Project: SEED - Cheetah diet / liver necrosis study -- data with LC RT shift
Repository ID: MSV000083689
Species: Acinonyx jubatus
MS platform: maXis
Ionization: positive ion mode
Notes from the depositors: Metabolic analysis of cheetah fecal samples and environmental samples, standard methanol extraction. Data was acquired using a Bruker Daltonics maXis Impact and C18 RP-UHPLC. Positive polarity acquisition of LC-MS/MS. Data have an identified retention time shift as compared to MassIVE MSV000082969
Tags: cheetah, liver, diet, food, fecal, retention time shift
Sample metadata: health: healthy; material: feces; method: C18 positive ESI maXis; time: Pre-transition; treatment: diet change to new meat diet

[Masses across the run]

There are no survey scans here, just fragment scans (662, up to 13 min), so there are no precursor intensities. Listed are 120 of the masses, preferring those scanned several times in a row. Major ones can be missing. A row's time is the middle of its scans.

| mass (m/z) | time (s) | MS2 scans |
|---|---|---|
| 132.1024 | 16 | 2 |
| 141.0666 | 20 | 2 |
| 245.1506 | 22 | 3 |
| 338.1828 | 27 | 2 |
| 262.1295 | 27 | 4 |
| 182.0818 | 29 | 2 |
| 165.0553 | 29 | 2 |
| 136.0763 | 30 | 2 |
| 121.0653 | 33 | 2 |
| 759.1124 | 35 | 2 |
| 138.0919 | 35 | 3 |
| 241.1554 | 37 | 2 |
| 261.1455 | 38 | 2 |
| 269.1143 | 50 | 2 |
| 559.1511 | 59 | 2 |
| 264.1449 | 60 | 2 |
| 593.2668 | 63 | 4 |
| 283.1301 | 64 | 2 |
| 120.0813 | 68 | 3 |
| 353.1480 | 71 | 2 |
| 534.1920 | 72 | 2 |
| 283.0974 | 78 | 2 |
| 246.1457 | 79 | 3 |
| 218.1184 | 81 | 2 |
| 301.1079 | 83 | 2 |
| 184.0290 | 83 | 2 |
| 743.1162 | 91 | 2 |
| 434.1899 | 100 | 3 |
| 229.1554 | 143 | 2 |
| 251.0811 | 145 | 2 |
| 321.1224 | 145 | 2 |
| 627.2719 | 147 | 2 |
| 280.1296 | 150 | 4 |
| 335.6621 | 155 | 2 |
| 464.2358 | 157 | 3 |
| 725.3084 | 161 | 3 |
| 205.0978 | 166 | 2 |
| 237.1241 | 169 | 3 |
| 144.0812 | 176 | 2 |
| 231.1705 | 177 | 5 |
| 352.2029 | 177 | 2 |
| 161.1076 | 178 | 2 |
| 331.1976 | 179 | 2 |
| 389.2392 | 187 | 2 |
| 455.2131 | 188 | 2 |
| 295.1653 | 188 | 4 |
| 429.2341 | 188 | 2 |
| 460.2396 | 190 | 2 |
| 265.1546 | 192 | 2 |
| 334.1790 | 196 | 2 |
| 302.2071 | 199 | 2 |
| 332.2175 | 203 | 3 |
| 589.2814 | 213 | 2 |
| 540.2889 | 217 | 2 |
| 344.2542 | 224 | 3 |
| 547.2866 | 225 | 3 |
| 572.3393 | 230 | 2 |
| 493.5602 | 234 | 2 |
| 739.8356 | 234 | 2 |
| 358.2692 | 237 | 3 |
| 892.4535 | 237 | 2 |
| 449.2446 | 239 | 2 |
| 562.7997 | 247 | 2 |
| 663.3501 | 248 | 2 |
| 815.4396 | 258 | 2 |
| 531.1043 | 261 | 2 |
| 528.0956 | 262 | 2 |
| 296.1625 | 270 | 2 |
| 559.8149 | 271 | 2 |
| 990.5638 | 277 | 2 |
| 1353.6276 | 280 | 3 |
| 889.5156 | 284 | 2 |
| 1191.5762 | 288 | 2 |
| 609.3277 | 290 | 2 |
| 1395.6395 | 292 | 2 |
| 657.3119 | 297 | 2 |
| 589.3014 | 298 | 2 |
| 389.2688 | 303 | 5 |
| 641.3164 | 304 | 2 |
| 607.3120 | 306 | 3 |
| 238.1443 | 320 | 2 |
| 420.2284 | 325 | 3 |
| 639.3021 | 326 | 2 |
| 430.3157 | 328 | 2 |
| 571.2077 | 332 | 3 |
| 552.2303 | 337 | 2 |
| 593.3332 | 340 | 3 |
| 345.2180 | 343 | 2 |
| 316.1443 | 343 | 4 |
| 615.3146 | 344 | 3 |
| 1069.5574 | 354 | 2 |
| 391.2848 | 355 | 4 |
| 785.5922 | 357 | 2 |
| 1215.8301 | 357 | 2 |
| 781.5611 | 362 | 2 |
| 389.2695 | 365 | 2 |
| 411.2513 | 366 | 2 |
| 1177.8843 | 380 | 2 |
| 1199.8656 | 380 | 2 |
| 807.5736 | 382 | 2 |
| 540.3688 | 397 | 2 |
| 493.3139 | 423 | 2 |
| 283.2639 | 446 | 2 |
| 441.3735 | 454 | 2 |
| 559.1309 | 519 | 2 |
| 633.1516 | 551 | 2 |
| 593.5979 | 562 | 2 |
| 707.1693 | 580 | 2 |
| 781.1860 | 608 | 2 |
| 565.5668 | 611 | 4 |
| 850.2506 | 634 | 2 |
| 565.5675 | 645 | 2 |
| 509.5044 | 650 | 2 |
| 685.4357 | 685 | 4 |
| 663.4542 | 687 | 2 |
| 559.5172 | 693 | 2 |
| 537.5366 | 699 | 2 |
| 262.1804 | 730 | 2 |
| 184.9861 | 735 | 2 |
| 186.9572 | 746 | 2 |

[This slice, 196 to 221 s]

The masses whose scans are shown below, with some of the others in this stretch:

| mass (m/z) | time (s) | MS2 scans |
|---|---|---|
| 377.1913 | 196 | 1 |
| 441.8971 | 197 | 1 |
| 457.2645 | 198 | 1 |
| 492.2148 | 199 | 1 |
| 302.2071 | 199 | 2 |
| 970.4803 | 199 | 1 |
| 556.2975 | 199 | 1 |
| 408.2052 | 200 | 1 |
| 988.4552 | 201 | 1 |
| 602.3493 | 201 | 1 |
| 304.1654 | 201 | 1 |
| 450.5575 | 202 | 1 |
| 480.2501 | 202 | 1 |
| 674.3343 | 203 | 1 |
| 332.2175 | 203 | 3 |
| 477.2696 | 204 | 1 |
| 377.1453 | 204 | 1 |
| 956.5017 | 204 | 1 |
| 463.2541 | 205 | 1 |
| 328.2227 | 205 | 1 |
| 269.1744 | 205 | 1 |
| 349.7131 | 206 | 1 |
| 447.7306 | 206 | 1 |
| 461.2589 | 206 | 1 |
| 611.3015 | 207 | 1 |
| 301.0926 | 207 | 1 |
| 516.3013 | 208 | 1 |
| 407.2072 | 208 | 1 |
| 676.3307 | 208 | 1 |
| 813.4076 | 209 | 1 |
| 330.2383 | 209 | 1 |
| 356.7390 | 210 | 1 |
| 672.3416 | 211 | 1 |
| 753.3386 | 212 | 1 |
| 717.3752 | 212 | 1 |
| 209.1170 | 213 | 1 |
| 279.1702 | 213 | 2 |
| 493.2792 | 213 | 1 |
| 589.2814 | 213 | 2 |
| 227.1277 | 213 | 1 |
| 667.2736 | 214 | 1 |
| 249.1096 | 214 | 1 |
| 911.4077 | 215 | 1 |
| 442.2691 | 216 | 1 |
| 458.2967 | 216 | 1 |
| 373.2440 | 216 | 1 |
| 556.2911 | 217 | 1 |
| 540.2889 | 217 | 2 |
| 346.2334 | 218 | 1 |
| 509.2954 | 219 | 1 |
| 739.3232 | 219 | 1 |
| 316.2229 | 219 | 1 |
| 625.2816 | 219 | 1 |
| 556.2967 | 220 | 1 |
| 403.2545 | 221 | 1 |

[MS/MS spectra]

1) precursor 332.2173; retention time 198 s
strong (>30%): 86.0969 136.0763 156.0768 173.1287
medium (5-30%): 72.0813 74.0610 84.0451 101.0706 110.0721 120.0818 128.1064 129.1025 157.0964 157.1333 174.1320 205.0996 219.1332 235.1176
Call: Ion C15H30N3O5+, likely [M+H]+ of C15H29N3O5; structure open. (p = 0.93).
Peak assignments: 72.0813 = C4H10N+; 74.0610 = C3H8NO+; 84.0451 = C4H6NO+; 86.0969 = C5H12N+; 101.0706 = C4H9N2O+; 110.0721 = C5H8N3+; 120.0818 = C8H10N+; 128.1064 = C7H14NO+; 129.1025 = C6H13N2O+; 136.0763 = C8H10NO+; 156.0768 = C6H10N3O2+ (loss of C9H20O3); 157.1333 = C8H17N2O+ (loss of C7H13NO4); 173.1287 = C8H17N2O2+ (loss of C7H13NO3); 219.1332 = C9H19N2O4+ (loss of C6H11NO)
Candidates for C15H29N3O5 [M+H]+, with the chance of each: Thr-Val-Ile, CCC(C)C(NC(=O)C(NC(=O)C(N)C(C)O)C(C)C)C(=O)O, p=0.19; Thr-Val-Leu, CC(C)CC(NC(=O)C(NC(=O)C(N)C(C)O)C(C)C)C(=O)O, p=0.17; something else, p=0.64

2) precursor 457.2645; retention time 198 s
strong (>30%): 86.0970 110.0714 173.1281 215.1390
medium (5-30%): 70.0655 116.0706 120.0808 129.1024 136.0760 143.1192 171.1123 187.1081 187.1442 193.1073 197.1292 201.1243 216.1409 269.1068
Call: Small ions: 143.1192 C7H15N2O+, 120.0808 C8H10N+, 116.0706 C5H10NO2+, 86.0970 C5H12N+, 70.0655 C4H8N+.

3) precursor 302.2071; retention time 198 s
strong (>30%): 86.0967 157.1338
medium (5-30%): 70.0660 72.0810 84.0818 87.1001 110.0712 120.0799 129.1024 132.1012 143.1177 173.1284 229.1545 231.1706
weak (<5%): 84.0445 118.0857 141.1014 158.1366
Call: Ion C14H28N3O4+, likely [M+H]+ of C14H27N3O4; structure open. (p = 0.95).
Peak assignments: 70.0660 = C4H8N+; 72.0810 = C4H10N+; 84.0445 = C4H6NO+; 84.0818 = C5H10N+; 86.0967 = C5H12N+; 110.0712 = C5H8N3+ (loss of C9H20O4); 118.0857 = C5H12NO2+ (loss of C9H16N2O2); 129.1024 = C6H13N2O+ (loss of C8H15NO3); 143.1177 = C7H15N2O+ (loss of C7H13NO3); 157.1338 = C8H17N2O+ (loss of C6H11NO3); 173.1284 = C8H17N2O2+ (loss of C6H11NO2); 229.1545 = C11H21N2O3+ (loss of C3H7NO); 231.1706 = C11H23N2O3+ (loss of C3H5NO)
Candidates for C14H27N3O4 [M+H]+, with the chance of each: Ala-Ile-Val, CCC(C)C(NC(=O)C(C)N)C(=O)NC(C(=O)O)C(C)C, p=0.08; Ala-Val-Ile, CCC(C)C(NC(=O)C(NC(=O)C(C)N)C(C)C)C(=O)O, p=0.07; something else, p=0.85

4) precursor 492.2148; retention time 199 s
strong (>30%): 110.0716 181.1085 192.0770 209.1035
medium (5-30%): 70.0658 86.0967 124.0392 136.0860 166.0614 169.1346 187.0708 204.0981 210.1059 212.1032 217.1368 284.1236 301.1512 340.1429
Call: Small ions: 169.1346 C9H17N2O+, 86.0967 C5H12N+, 70.0658 C4H8N+.

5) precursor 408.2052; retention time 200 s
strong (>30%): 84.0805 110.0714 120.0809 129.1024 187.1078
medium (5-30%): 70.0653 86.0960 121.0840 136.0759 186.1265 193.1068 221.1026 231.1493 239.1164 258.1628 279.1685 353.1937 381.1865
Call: Small ions: 120.0809 C8H10N+, 86.0960 C5H12N+, 84.0805 C5H10N+, 70.0653 C4H8N+.

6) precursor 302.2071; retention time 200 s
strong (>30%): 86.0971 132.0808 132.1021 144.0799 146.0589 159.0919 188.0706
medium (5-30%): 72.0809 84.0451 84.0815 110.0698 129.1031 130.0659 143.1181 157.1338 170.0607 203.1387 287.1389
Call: Ion C14H28N3O4+, likely [M+H]+ of C14H27N3O4; structure open. (p = 0.89).
Peak assignments: 72.0809 = C4H10N+; 84.0451 = C4H6NO+; 84.0815 = C5H10N+; 86.0971 = C5H12N+; 129.1031 = C6H13N2O+ (loss of C8H15NO3); 130.0659 = C9H8N+; 132.0808 = C9H10N+; 132.1021 = C6H14NO2+ (loss of C8H14N2O2); 143.1181 = C7H15N2O+ (loss of C7H13NO3); 157.1338 = C8H17N2O+ (loss of C6H11NO3); 159.0919 = C10H11N2+; 203.1387 = C9H19N2O3+ (loss of C5H9NO)

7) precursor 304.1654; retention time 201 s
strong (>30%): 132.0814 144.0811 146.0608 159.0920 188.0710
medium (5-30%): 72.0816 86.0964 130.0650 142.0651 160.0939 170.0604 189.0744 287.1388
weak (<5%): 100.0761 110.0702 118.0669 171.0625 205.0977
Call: Tentatively Val-trp, CC(C)C(N)C(=O)NC(Cc1c[nH]c2ccccc12)C(=O)O or a related isomer (C16H21N3O3, [M+H]+). (p = 0.60). Likely class: Carboxylic acids and derivatives.
Peak assignments: 72.0816 = C4H10N+; 86.0964 = C5H12N+; 100.0761 = C5H10NO+; 130.0650 = C9H8N+ (loss of C7H14N2O3); 132.0814 = C9H10N+ (loss of C7H12N2O3); 142.0651 = C10H8N+ (loss of C6H14N2O3); 144.0811 = C10H10N+ (loss of C6H12N2O3); 146.0608 = C9H8NO+ (loss of C7H14N2O2); 159.0920 = C10H11N2+ (loss of C6H11NO3); 170.0604 = C11H8NO+ (loss of C5H14N2O2); 188.0710 = C11H10NO2+ (loss of C5H12N2O); 205.0977 = C11H13N2O2+ (loss of C5H9NO); 287.1388 = C16H19N2O3+ (loss of NH3)

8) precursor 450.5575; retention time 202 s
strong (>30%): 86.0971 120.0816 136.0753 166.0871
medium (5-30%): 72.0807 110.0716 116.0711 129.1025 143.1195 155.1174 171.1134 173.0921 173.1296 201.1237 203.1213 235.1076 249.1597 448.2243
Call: Small ions: 173.0921 C7H13N2O3+, 120.0816 C8H10N+, 116.0711 C5H10NO2+, 86.0971 C5H12N+, 72.0807 C4H10N+.

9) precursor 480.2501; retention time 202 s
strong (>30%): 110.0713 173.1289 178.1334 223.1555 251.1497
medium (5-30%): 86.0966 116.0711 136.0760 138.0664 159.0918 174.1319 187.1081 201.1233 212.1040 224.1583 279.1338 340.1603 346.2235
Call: Small ions: 159.0918 C10H11N2+, 116.0711 C5H10NO2+, 86.0966 C5H12N+.

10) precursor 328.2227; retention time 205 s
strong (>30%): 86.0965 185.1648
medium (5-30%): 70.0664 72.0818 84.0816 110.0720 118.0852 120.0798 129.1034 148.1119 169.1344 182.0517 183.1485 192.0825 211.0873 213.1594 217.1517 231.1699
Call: Ion C16H30N3O4+, likely [M+H]+ of C16H29N3O4; structure open. (p = 0.77).
Peak assignments: 70.0664 = C4H8N+; 72.0818 = C4H10N+; 84.0816 = C5H10N+; 86.0965 = C5H12N+; 110.0720 = C5H8N3+; 129.1034 = C6H13N2O+ (loss of C10H17NO3); 148.1119 = C10H14N+ (loss of C6H16N2O4); 169.1344 = C9H17N2O+ (loss of C7H13NO3); 185.1648 = C10H21N2O+ (loss of C6H9NO3); 213.1594 = C11H21N2O2+ (loss of C5H9NO2); 231.1699 = C11H23N2O3+ (loss of C5H7NO)
Candidates for C16H29N3O4 [M+H]+, with the chance of each: Leu-Val-Pro, CC(C)CC(N)C(=O)NC(C(=O)N1CCCC1C(=O)O)C(C)C, p=0.16; Val-Ile-Pro, CCC(C)C(NC(=O)C(N)C(C)C)C(=O)N1CCCC1C(=O)O, p=0.12; Ile-Val-Pro, CCC(C)C(N)C(=O)NC(C(=O)N1CCCC1C(=O)O)C(C)C, p=0.12; Val-Leu-Pro, CC(C)CC(NC(=O)C(N)C(C)C)C(=O)N1CCCC1C(=O)O, p=0.09; something else, p=0.51

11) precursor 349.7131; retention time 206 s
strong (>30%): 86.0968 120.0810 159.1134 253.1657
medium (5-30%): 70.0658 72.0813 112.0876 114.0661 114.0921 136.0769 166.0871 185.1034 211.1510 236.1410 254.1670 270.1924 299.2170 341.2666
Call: Small ions: 136.0769 C8H10NO+, 120.0810 C8H10N+, 114.0921 C6H12NO+, 114.0661 C4H8N3O+, 86.0968 C5H12N+, 72.0813 C4H10N+, 70.0658 C4H8N+.

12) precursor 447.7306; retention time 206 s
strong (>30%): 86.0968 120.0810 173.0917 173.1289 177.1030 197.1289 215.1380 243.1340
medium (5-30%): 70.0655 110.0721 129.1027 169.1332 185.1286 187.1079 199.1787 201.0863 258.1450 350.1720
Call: Small ions: 120.0810 C8H10N+, 86.0968 C5H12N+, 70.0655 C4H8N+.

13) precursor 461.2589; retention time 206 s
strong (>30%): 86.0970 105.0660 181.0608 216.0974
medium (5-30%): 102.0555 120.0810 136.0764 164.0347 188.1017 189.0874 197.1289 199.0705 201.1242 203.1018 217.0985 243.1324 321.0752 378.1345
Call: Small ions: 120.0810 C8H10N+, 105.0660 C3H9N2O2+, 102.0555 C4H8NO2+, 86.0970 C5H12N+.

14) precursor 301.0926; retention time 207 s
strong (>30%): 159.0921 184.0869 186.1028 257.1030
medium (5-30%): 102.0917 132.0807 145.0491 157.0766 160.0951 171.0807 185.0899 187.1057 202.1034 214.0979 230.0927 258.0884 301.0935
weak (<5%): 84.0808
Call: Tentatively 2-(7,8-dimethyl-2,4-dioxobenzo[g]pteridin-10-yl)acetic acid, Cc1cc2nc3c(=O)[nH]c(=O)nc-3n(CC(=O)O)c2cc1C (C14H12N4O4, [M+H]+). (p = 0.63). Likely class: Pteridines and derivatives.
Peak assignments: 132.0807 = C9H10N+ (loss of C5H3N3O4); 145.0491 = C6H9O4+ (loss of C8H4N4); 157.0766 = C10H9N2+ (loss of C4H4N2O4); 159.0921 = C10H11N2+ (loss of C4H2N2O4); 171.0807 = C12H11O+ (loss of C2H2N4O3); 184.0869 = C11H10N3+ (loss of C3H3NO4); 186.1028 = C11H12N3+ (loss of C3HNO4); 214.0979 = C12H12N3O+ (loss of C2HNO3); 230.0927 = C12H12N3O2+ (loss of C2HNO2); 257.1030 = C13H13N4O2+ (loss of CO2); 258.0884 = C13H12N3O3+ (loss of HNCO); 301.0935 = C14H13N4O4+ precursor
Candidates for C14H12N4O4 [M+H]+, with the chance of each: 2-(7,8-dimethyl-2,4-dioxobenzo[g]pteridin-10-yl)acetic acid, Cc1cc2nc3c(=O)[nH]c(=O)nc-3n(CC(=O)O)c2cc1C, p=0.63; something else, p=0.37

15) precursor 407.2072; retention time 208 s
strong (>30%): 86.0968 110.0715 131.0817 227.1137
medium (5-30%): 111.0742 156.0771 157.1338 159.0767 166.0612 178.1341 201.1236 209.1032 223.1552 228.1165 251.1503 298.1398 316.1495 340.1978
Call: Small ions: 159.0767 C6H11N2O3+, 131.0817 C5H11N2O2+, 86.0968 C5H12N+.

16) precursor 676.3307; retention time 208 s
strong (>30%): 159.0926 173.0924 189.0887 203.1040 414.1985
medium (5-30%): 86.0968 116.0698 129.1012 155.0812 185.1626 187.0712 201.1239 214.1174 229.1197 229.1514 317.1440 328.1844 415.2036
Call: Ion C31H46N7O10+, likely [M+H]+ of C31H45N7O10; structure open. (p = 0.90). Likely class: Polypeptides. This scan alone may not settle the call.
Peak assignments: 86.0968 = C5H12N+; 155.0812 = C7H11N2O2+; 159.0926 = C10H11N2+; 173.0924 = C7H13N2O3+; 187.0712 = C7H11N2O4+; 201.1239 = C9H17N2O3+; 214.1174 = C7H14N6O2+•; 328.1844 = C10H26N5O7+
Candidates for C31H45N7O10 [M+H]+, with the chance of each: CC(C)C(N)C(=O)NC(C(=O)NC(Cc1c[nH]c2ccccc12)C(=O)NC(CO)C(=O)N1CCCC1C(=O)NC(CO)C(=O)O)C(C)O (in silico), p=0.18; something else, p=0.82

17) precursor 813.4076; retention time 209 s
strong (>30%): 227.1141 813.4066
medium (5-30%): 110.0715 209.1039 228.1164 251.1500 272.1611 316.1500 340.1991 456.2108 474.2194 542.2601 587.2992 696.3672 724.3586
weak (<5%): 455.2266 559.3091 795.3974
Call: Ion C34H57N10O13+, likely [M+H]+ of C34H56N10O13; structure open. (p = 0.87). Likely class: Polypeptides.
Peak assignments: 110.0715 = C5H8N3+; 795.3974 = C34H55N10O12+ (loss of H2O); 813.4066 = C34H57N10O13+ precursor

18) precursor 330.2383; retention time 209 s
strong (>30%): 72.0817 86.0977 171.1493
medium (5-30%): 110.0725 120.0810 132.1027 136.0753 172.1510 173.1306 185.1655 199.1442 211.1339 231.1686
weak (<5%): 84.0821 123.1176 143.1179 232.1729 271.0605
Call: Ion C16H32N3O4+, likely [M+H]+ of C16H31N3O4; structure open. (p = 0.94).
Peak assignments: 72.0817 = C4H10N+; 84.0821 = C5H10N+; 86.0977 = C5H12N+; 110.0725 = C5H8N3+; 120.0810 = C8H10N+; 132.1027 = C6H14NO2+ (loss of C10H18N2O2); 136.0753 = C8H10NO+; 143.1179 = C7H15N2O+ (loss of C9H17NO3); 171.1493 = C9H19N2O+ (loss of C7H13NO3); 185.1655 = C10H21N2O+ (loss of C6H11NO3); 199.1442 = C10H19N2O2+ (loss of C6H13NO2); 211.1339 = C12H19O3+ (loss of C4H13N3O)
Candidates for C16H31N3O4 [M+H]+, with the chance of each: Val-Val-Leu, CC(C)CC(NC(=O)C(NC(=O)C(N)C(C)C)C(C)C)C(=O)O, p=0.29; Val-Val-Ile, CCC(C)C(NC(=O)C(NC(=O)C(N)C(C)C)C(C)C)C(=O)O, p=0.18; something else, p=0.53

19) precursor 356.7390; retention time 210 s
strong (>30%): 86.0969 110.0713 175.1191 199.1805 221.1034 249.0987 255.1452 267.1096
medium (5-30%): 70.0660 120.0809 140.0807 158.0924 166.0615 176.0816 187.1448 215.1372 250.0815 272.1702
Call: Small ions: 120.0809 C8H10N+, 110.0713 C5H8N3+, 86.0969 C5H12N+, 70.0660 C4H8N+.

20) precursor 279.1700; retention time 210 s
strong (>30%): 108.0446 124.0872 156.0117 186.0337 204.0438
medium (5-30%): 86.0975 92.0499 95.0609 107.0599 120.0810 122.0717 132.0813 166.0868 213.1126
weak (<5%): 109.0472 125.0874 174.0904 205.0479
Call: Best ion formula, uncertain: C15H23N2O3+.

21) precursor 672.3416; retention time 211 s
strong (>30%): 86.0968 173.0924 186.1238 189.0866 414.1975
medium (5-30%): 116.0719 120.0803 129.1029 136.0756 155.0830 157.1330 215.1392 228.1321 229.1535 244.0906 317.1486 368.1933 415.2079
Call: Small ions: 173.0924 C7H13N2O3+, 116.0719 C5H10NO2+, 86.0968 C5H12N+.

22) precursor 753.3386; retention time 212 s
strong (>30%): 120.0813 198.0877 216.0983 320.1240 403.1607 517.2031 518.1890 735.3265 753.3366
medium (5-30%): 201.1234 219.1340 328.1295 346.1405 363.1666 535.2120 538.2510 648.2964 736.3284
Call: Precursor loses H2O to 735.3265. Small ions: 120.0813 C8H10N+.

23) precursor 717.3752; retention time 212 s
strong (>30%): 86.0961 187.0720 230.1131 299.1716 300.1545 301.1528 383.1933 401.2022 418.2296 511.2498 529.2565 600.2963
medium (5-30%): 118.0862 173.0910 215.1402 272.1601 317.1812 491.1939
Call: Ion C30H53N8O12+, likely [M+H]+ of C30H52N8O12; structure open. (p = 0.88). Likely class: Carboxylic acids and derivatives.
Peak assignments: 86.0961 = C5H12N+; 118.0862 = C5H12NO2+; 187.0720 = C7H11N2O4+; 215.1402 = C10H19N2O3+; 600.2963 = C29H40N6O8+•

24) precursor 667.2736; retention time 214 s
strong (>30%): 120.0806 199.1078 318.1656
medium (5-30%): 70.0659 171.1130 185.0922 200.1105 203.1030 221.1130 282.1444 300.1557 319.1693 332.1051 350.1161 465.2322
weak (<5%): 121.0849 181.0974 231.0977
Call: Small ions: 120.0806 C8H10N+, 70.0659 C4H8N+.

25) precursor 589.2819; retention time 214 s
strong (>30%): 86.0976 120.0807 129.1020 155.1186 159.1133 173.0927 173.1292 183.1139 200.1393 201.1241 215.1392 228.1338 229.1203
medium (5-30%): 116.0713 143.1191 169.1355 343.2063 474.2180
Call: Ion C24H41N6O11+, likely [M+H]+ of C24H40N6O11; structure open. (p = 0.91). Likely class: Carboxylic acids and derivatives. This scan alone may not settle the call.
Peak assignments: 86.0976 = C5H12N+; 116.0713 = C5H10NO2+; 120.0807 = C8H10N+; 129.1020 = C6H13N2O+; 143.1191 = C7H15N2O+; 155.1186 = C8H15N2O+; 159.1133 = C7H15N2O2+; 173.0927 = C7H13N2O3+; 173.1292 = C8H17N2O2+; 183.1139 = C9H15N2O2+; 200.1393 = C9H18N3O2+; 201.1241 = C9H17N2O3+; 215.1392 = C10H19N2O3+; 474.2180 = C19H32N5O9+ (loss of C5H9NO2)
Candidates for C24H40N6O11 [M+H]+, with the chance of each: CCC(C)C(NC(=O)C(N)CC(N)=O)C(=O)NC(CC(=O)O)C(=O)NC(CC(=O)O)C(=O)NC(CC(C)C)C(=O)O (in silico), p=0.06; CC(C)CC(NC(=O)C(CC(=O)O)NC(=O)C(CC(=O)O)NC(=O)C(CC(C)C)NC(=O)C(N)CC(N)=O)C(=O)O (in silico), p=0.04; something else, p=0.90

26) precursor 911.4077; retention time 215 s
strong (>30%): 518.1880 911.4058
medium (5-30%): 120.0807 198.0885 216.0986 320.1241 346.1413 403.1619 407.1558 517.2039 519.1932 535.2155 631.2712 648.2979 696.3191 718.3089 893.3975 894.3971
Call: Precursor loses H2O to 893.3975. Small ions: 120.0807 C8H10N+.

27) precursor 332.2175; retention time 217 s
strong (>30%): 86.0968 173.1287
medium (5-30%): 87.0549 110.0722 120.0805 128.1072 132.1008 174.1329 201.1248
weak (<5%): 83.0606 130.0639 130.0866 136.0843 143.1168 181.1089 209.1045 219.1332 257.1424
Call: Ion C15H30N3O5+, likely [M+H]+ of C15H29N3O5; structure open. (p = 0.93). Likely class: Carboxylic acids and derivatives.
Peak assignments: 86.0968 = C5H12N+; 87.0549 = C3H7N2O+; 110.0722 = C5H8N3+; 120.0805 = C8H10N+; 128.1072 = C7H14NO+; 173.1287 = C8H17N2O2+ (loss of C7H13NO3); 201.1248 = C9H17N2O3+ (loss of C6H13NO2)
Candidates for C15H29N3O5 [M+H]+, with the chance of each: Ser-Ile-Ile, CCC(C)C(NC(=O)C(NC(=O)C(N)CO)C(C)CC)C(=O)O, p=0.16; Ser-Ile-Leu, CCC(C)C(NC(=O)C(N)CO)C(=O)NC(CC(C)C)C(=O)O, p=0.10; Ser-Leu-Leu, CC(C)CC(NC(=O)C(CC(C)C)NC(=O)C(N)CO)C(=O)O, p=0.04; Ser-Leu-Ile, CCC(C)C(NC(=O)C(CC(C)C)NC(=O)C(N)CO)C(=O)O, p=0.04; something else, p=0.66

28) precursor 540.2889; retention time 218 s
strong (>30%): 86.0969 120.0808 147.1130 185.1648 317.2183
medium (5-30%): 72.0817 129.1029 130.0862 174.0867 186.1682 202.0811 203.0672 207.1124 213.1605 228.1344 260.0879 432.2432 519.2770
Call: Small ions: 147.1130 C6H15N2O2+, 120.0808 C8H10N+, 86.0969 C5H12N+, 72.0817 C4H10N+.

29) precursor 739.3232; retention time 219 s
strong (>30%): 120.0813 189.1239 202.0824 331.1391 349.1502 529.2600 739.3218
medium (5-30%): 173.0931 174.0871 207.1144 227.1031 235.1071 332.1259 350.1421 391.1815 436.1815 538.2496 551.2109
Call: Small ions: 174.0871 C6H12N3O3+, 120.0813 C8H10N+.

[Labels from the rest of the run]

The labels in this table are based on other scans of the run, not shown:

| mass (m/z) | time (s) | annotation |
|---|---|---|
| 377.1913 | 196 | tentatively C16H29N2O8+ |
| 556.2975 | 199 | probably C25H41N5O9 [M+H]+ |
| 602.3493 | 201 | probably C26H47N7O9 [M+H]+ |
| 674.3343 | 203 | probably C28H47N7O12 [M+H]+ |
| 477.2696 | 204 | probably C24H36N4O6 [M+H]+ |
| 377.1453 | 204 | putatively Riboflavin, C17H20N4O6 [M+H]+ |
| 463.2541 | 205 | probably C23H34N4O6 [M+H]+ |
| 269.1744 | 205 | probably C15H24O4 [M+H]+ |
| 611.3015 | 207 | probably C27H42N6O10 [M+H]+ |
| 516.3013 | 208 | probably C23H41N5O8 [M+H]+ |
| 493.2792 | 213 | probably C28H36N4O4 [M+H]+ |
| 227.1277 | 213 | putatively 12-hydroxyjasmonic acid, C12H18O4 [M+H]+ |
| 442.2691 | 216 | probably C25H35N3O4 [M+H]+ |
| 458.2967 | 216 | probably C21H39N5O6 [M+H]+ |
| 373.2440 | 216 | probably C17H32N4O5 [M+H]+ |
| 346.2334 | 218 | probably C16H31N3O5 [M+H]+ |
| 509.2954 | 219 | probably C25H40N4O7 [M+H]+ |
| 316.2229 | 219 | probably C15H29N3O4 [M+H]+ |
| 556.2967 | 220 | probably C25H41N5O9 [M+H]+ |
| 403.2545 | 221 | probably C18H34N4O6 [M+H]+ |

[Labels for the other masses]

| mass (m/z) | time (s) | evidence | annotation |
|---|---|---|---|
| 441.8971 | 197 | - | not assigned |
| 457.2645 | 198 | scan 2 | not assigned |
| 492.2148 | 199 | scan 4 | not assigned |
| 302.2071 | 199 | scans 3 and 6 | probably C14H27N3O4 [M+H]+ |
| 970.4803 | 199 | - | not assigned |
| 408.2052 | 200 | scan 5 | not assigned |
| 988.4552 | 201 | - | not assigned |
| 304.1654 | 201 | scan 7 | tentatively Val-trp or an isomer, C16H21N3O3 [M+H]+ |
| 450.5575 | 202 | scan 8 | not assigned |
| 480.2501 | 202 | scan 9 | not assigned |
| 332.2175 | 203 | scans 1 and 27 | probably C15H29N3O5 [M+H]+ |
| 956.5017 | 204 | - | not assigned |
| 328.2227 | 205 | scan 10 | probably C16H29N3O4 [M+H]+ |
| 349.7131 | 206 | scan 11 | not assigned |
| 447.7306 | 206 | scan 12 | not assigned |
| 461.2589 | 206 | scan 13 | not assigned |
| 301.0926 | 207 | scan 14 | tentatively 2-(7,8-dimethyl-2,4-dioxobenzo[g]pteridin-10-yl)acetic acid, C14H12N4O4 [M+H]+ |
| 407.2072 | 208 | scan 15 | not assigned |
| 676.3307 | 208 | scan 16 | probably C31H45N7O10 [M+H]+ |
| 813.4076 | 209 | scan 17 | probably C34H56N10O13 [M+H]+ |
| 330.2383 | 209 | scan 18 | probably C16H31N3O4 [M+H]+ |
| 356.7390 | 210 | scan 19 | not assigned |
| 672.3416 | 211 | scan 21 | not assigned |
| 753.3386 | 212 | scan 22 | not assigned |
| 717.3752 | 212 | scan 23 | probably C30H52N8O12 [M+H]+ |
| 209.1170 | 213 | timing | probably [M+H-H2O]+ of the molecule that gives 227.1277 (putatively 12-hydroxyjasmonic acid) |
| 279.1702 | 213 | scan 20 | tentatively C15H23N2O3+ |
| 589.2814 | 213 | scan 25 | probably C24H40N6O11 [M+H]+ |
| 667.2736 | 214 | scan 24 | not assigned |
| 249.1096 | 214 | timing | probably [M+Na]+ of the molecule that gives 227.1277 (putatively 12-hydroxyjasmonic acid) |
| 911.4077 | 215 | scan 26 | not assigned |
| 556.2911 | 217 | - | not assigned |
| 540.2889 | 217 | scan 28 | not assigned |
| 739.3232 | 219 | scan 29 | not assigned |
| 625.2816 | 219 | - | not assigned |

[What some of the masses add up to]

- At 213 s, 3 masses probably come from one molecule, putatively 12-hydroxyjasmonic acid (C12H18O4): 227.1277 [M+H]+, 249.1096 [M+Na]+ and 209.1170 [M+H-H2O]+.